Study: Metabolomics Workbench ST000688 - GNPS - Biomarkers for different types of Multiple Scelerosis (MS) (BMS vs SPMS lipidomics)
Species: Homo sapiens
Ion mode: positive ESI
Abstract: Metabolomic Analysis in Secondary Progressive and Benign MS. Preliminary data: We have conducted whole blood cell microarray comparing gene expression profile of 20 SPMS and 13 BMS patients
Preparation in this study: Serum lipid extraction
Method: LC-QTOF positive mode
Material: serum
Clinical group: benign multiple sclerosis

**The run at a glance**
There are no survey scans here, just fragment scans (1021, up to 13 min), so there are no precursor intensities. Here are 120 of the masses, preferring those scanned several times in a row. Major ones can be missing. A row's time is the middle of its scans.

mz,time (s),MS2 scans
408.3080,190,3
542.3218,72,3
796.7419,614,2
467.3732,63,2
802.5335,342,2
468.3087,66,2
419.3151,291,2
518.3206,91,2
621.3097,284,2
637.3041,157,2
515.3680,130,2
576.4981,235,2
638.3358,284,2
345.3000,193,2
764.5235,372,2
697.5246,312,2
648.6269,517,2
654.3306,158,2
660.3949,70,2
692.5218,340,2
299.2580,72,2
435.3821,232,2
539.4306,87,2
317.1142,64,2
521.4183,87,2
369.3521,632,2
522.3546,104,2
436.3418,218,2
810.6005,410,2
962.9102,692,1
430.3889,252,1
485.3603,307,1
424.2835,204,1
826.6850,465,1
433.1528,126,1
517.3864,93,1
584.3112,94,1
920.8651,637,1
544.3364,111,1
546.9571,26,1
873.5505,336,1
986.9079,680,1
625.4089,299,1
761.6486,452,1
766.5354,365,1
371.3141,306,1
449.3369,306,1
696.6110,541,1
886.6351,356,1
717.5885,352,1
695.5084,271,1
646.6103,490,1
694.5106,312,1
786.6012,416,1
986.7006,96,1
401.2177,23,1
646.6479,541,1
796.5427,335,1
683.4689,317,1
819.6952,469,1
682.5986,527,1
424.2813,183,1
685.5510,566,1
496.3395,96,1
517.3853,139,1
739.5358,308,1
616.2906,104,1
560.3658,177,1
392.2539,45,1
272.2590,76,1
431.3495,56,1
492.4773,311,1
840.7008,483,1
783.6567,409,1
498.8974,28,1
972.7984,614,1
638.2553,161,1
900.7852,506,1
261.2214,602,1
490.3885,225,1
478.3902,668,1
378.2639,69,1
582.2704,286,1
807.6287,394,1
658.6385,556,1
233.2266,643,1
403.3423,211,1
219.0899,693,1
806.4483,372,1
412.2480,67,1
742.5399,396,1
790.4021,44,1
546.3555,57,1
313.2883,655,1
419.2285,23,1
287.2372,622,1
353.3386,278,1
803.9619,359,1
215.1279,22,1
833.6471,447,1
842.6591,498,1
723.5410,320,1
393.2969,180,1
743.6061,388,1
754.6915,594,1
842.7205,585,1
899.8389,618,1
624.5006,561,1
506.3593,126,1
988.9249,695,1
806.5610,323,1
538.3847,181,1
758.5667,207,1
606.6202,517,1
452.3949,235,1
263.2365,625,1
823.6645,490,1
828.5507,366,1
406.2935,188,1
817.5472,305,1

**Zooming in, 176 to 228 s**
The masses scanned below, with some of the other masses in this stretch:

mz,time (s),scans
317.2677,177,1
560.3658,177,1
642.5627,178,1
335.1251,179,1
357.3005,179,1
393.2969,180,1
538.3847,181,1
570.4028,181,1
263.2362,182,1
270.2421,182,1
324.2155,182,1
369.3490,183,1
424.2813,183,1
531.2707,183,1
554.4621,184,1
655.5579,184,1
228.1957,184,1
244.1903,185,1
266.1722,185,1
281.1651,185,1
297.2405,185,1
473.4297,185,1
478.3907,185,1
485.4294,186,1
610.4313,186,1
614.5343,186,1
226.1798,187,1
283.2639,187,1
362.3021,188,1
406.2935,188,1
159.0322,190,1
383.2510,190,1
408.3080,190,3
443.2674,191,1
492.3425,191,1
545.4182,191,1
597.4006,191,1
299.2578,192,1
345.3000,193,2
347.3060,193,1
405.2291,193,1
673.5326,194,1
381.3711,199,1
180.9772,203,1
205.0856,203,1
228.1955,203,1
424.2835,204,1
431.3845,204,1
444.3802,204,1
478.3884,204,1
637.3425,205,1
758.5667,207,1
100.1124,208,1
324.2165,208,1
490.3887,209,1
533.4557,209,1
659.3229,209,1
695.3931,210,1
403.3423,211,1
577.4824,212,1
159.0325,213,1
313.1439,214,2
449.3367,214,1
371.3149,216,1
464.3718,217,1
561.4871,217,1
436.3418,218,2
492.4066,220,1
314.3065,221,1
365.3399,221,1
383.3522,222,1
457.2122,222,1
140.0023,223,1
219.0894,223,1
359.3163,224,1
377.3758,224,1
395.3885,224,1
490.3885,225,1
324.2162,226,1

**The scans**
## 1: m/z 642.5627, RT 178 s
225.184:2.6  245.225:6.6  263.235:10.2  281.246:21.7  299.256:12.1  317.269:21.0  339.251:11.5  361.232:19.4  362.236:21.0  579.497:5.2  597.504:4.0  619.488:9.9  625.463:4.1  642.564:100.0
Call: Losses from the precursor: C2H7N to 597.504.

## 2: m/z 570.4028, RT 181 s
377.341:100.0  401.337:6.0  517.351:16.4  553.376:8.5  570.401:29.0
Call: [M+NH4]+ of C31H52O8; a weak lead is CCCCCCCCCCCCCCCCCCCc1cc(O)cc(OC2OC(C(=O)O)C(O)C(O)C2O)c1 or something close to it. Estimated probability 0.69.

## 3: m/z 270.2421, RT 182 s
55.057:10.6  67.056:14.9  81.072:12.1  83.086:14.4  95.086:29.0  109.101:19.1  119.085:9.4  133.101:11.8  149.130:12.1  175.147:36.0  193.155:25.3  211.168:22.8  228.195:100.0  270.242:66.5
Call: Composition C16H32NO2+; not identified further. Estimated probability 0.98.

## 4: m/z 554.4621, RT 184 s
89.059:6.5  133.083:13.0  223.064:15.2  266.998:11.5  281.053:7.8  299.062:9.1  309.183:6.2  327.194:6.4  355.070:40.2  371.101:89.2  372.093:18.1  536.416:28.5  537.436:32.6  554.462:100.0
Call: Likely siloxane background ion. Estimated probability 0.95.

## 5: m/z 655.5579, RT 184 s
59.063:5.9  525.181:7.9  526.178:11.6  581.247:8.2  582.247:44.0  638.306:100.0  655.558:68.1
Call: Best ion formula, uncertain: C38H75N2O6+. This ion alone may not settle the call. Much of the strong signal is not assigned to this ion.

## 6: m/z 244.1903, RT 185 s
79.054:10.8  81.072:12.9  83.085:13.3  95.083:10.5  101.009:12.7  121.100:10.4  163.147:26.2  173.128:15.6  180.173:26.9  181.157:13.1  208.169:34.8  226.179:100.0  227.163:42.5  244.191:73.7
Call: Likely formula C13H25NO3 ([M+H]+, ion C13H26NO3+). Estimated probability 0.94.
Chance of each structure for C13H25NO3 [M+H]+: 0.21 13-amino-13-oxotridecanoic acid, NC(=O)CCCCCCCCCCCC(=O)O (in silico) | 0.79 other

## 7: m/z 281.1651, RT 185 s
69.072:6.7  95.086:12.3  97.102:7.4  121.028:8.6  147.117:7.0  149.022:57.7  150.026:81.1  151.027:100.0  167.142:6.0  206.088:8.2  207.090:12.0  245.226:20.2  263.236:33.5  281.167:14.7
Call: Fragments with one fitting formula: 147.117 C11H15+, 97.102 C7H13+, 95.086 C7H11+.

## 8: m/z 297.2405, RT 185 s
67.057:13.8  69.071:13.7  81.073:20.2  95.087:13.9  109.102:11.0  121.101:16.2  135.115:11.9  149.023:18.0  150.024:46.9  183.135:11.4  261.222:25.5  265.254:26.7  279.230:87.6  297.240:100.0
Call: Best ion formula, uncertain: C18H33O3+.

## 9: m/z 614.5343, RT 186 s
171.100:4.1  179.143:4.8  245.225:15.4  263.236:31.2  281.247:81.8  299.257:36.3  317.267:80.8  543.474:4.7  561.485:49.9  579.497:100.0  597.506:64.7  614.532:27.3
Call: Likely formula C36H68O6 ([M+NH4]+, ion C36H72NO6+). Estimated probability 0.89.

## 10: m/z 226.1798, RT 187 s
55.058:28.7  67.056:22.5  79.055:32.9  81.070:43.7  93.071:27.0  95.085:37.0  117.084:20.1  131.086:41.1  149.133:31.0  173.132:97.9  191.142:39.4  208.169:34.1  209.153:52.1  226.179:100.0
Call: Elutes with scan 6, and together they fit one molecule, C13H25NO3, as [M+H]+ there and [M+H-H2O]+ here. The ion is then C13H24NO2+.

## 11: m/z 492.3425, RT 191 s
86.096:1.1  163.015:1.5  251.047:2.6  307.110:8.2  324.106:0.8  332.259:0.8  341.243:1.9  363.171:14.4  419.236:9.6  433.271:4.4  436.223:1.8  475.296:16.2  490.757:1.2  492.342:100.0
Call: Losses from the precursor: C3H9N to 433.271. Fragments with one fitting formula: 86.096 C5H12N+.

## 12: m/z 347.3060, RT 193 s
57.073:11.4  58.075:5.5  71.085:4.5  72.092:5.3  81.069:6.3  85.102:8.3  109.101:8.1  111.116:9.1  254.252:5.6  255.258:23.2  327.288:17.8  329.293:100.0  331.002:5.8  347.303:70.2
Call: Tentative formulas, best first: C22H39N2O+ 0.93. If right, neutral C22H38N2O, [M+H]+. Losses from the precursor: H2O to 329.293. Fragments with one fitting formula: 111.116 C8H15+, 109.101 C8H13+, 85.102 C6H13+.

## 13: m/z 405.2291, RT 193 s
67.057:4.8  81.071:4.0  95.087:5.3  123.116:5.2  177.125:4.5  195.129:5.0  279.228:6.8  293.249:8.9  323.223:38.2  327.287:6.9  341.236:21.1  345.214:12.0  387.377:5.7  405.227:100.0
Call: Fragments with one fitting formula: 123.116 C9H15+, 81.071 C6H9+.

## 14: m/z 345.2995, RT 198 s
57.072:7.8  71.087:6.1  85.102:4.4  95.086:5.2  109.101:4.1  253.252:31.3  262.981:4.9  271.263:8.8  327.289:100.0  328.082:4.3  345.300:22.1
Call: A weak lead: MG 17:0, C20H40O4, [M+H]+. Estimated probability 0.62.

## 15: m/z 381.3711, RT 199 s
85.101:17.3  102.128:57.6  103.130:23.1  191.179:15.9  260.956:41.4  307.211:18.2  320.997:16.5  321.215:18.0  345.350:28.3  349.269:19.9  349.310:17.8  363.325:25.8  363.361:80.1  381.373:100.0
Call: Best ion formula, uncertain: C25H49O2+.

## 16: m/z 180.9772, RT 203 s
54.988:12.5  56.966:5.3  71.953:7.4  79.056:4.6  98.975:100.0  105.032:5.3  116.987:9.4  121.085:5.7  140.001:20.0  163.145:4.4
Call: Likely inorganic or metal-containing ion. Estimated probability 0.80.

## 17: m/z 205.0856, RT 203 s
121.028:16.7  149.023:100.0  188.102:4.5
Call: Composition C12H13O3+; not identified further. Estimated probability 1.00. Class: Benzene and substituted derivatives.

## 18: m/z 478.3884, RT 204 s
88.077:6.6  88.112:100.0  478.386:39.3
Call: Best ion formula, uncertain: C29H52NO4+. Estimated probability 0.89.

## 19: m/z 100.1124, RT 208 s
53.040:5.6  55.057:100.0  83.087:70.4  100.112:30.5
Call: Composition C6H14N+; not identified further.

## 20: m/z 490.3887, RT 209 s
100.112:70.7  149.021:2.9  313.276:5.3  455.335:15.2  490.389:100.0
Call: Likely formula C30H51NO4 ([M+H]+, ion C30H52NO4+). Estimated probability 0.74.

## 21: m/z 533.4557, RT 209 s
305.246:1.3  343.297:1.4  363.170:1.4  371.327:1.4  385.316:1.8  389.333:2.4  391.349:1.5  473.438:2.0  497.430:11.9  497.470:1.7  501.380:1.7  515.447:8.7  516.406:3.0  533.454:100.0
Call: Losses from the precursor: H2O to 515.447.

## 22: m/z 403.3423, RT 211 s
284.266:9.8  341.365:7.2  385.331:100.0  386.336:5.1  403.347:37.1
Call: Likely formula C23H46O5 ([M+H]+, ion C23H47O5+). This scan alone may not settle the call. Estimated probability 0.90.
Chance of each structure for C23H46O5 [M+H]+: 0.13 [3-hydroxy-2,2-bis(hydroxymethyl)propyl] octadecanoate, CCCCCCCCCCCCCCCCCC(=O)OCC(CO)(CO)CO | 0.03 CC(CCC(C(=O)OCC(CO)(CO)CO)C(C)CC(C)(C)C)CC(C)(C)C | 0.84 other

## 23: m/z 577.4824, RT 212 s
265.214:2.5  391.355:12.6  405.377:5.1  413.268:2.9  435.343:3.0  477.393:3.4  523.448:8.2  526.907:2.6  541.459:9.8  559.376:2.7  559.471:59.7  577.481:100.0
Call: Best ion formula, uncertain: C36H65O5+. Estimated probability 0.56.

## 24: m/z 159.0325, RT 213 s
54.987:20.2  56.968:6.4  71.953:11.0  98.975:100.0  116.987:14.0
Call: Likely inorganic or metal-containing ion. Estimated probability 0.80.

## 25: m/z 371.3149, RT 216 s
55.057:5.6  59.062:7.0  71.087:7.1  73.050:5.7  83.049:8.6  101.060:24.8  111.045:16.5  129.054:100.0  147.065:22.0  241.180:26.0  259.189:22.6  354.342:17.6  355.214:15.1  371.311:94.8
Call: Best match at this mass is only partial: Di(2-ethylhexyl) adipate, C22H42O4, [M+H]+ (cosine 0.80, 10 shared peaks). Tentative formulas, best first: C22H43O4+ 0.75. If right, neutral C22H42O4, [M+H]+. Fragments with one fitting formula: 101.060 C5H9O2+.

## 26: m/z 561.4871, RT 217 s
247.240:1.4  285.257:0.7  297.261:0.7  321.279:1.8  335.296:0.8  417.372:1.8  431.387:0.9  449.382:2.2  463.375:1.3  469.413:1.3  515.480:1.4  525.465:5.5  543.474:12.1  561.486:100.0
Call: Best ion formula, uncertain: C36H65O4+. Estimated probability 0.81.

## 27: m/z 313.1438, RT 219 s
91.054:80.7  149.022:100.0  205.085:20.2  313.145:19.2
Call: [M+H]+ of C19H20O4; probably Benzyl butyl phthalate, CCCCOC(=O)c1ccccc1C(=O)OCc1ccccc1 or a near isomer. Estimated probability 0.81.
Chance of each structure for C19H20O4 [M+H]+: 0.45 Benzyl butyl phthalate, CCCCOC(=O)c1ccccc1C(=O)OCc1ccccc1 | 0.55 other

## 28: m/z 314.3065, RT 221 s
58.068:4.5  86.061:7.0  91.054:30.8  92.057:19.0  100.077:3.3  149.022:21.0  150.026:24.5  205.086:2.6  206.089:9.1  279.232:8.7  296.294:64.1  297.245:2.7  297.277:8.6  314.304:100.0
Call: Likely formula C19H39NO2 ([M+H]+, ion C19H40NO2+). Estimated probability 0.94.
Chance of each structure for C19H39NO2 [M+H]+: 0.08 3-hydroxytetradecanoyl amylamine, CCCCCCCCCCCC(O)CC(=O)NCCCCC | 0.03 Heptadecanoyl Ethanolamide, CCCCCCCCCCCCCCCCC(=O)NCCO | 0.89 other

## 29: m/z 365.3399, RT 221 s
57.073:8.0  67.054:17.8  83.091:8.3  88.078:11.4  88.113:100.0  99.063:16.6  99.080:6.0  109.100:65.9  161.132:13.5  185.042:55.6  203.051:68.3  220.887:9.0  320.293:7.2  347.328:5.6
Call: Fragments with one fitting formula: 161.132 C12H17+, 88.113 C5H14N+, 67.054 C5H7+.

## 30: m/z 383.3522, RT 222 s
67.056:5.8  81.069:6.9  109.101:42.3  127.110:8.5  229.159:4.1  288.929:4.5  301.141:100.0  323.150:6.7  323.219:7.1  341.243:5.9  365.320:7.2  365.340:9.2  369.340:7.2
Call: Fragments with one fitting formula: 109.101 C8H13+, 81.069 C6H9+.

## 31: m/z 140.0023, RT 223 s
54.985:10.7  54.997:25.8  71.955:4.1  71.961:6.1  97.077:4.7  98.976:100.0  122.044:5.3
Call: Likely inorganic or metal-containing ion. Estimated probability 0.80.

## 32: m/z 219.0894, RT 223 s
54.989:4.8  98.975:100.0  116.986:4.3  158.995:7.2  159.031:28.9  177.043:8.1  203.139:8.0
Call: Likely metal adduct ion. Estimated probability 0.71.

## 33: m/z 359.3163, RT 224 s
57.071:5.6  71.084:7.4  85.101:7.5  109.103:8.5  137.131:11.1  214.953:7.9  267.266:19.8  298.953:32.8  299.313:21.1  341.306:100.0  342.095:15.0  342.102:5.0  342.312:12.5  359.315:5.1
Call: Likely the lipid MG 18:0 (C21H42O4, [M+H]+). This scan alone may not settle the call. Estimated probability 0.70.

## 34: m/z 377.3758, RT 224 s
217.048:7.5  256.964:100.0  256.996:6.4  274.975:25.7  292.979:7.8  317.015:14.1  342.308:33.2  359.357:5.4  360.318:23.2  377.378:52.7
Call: Best ion formula, uncertain: C26H49O+. This ion alone may not settle the call. Much of the strong signal is not assigned to this ion.

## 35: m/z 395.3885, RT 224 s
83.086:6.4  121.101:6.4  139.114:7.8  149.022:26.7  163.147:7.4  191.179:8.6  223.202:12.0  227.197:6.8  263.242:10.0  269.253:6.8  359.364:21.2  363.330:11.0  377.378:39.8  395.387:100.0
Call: Best ion formula, uncertain: C26H51O2+. Estimated probability 0.86.

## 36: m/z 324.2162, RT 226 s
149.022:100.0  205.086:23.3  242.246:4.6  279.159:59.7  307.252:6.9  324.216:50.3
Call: Best ion formula, uncertain: C18H30NO4+. The call may need more than this one scan. Estimated probability 0.70.
Chance of each structure for C18H26O4 [M+NH4]+: 0.24 Dipentyl phthalate, CCCCCOC(=O)c1ccccc1C(=O)OCCCCC | 0.76 other

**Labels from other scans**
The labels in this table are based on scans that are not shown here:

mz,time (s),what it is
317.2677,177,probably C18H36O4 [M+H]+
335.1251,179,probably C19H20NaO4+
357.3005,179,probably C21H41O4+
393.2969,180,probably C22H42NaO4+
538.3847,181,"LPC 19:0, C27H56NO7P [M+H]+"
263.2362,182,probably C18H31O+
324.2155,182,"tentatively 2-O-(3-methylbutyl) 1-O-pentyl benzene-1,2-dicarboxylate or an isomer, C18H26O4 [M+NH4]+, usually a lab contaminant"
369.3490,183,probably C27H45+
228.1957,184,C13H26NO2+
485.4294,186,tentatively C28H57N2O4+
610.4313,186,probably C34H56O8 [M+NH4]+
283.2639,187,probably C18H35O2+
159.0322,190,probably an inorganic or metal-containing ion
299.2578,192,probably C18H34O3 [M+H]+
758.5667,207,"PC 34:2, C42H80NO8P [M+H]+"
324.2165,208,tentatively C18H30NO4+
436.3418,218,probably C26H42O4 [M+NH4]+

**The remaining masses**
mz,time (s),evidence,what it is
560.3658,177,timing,probably [M+Na]+ of the molecule that gives 538.3847 (LPC 19:0)
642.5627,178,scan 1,unlabelled
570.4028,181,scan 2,"tentatively CCCCCCCCCCCCCCCCCCCc1cc(O)cc(OC2OC(C(=O)O)C(O)C(O)C2O)c1 or an isomer, C31H52O8 [M+NH4]+"
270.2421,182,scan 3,C16H32NO2+
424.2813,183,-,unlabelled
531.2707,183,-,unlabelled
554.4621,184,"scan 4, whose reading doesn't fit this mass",unlabelled
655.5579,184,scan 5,tentatively C38H75N2O6+ (the spectrum may be mixed)
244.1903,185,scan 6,probably C13H25NO3 [M+H]+
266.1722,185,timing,probably [M+Na]+ of the molecule that gives 244.1903 (C13H25NO3)
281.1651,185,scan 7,unlabelled
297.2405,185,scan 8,tentatively C18H33O3+
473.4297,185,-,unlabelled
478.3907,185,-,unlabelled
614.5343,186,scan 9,probably C36H68O6 [M+NH4]+
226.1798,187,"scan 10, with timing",probably [M+H-H2O]+ of the molecule that gives 244.1903 (C13H25NO3)
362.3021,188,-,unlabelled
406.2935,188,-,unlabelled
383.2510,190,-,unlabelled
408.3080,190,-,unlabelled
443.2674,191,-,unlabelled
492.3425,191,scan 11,unlabelled
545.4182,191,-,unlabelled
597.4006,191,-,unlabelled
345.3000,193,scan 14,"tentatively MG 17:0, C20H40O4 [M+H]+"
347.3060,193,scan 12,unlabelled
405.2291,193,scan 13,unlabelled
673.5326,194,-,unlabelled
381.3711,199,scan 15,tentatively C25H49O2+
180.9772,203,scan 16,probably an inorganic or metal-containing ion
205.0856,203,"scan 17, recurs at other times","C12H13O3+ (perhaps background, or a peak's tail)"
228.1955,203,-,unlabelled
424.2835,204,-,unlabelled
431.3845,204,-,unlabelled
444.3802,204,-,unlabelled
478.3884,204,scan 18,tentatively C29H52NO4+
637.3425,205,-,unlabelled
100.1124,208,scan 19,probably C6H14N+
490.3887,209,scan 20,probably C30H51NO4 [M+H]+
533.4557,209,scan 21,unlabelled
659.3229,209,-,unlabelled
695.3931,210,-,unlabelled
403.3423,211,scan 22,probably C23H46O5 [M+H]+
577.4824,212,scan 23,tentatively C36H65O5+
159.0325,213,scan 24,probably an inorganic or metal-containing ion
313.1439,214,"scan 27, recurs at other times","likely Benzyl butyl phthalate or an isomer, C19H20O4 [M+H]+, usually a lab contaminant (perhaps background, or a peak's tail)"
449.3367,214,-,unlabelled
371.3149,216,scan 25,unlabelled
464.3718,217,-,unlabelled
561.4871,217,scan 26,tentatively C36H65O4+
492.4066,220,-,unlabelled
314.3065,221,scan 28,probably C19H39NO2 [M+H]+
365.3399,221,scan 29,unlabelled
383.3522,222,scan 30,unlabelled
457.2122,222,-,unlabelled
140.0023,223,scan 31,probably an inorganic or metal-containing ion
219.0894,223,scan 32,probably a metal adduct ion
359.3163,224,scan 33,"likely MG 18:0, C21H42O4 [M+H]+"
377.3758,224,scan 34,tentatively C26H49O+ (the spectrum may be mixed)
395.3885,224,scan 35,tentatively C26H51O2+
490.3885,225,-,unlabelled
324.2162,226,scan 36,tentatively C18H30NO4+

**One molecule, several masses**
- At 181 s, 2 masses probably come from one molecule, LPC 19:0 (C27H56NO7P): 538.3847 [M+H]+ and 560.3658 [M+Na]+.
- At 185 s, 3 masses probably come from one molecule, C13H25NO3: 244.1903 [M+H]+, 266.1722 [M+Na]+ and 226.1798 [M+H-H2O]+.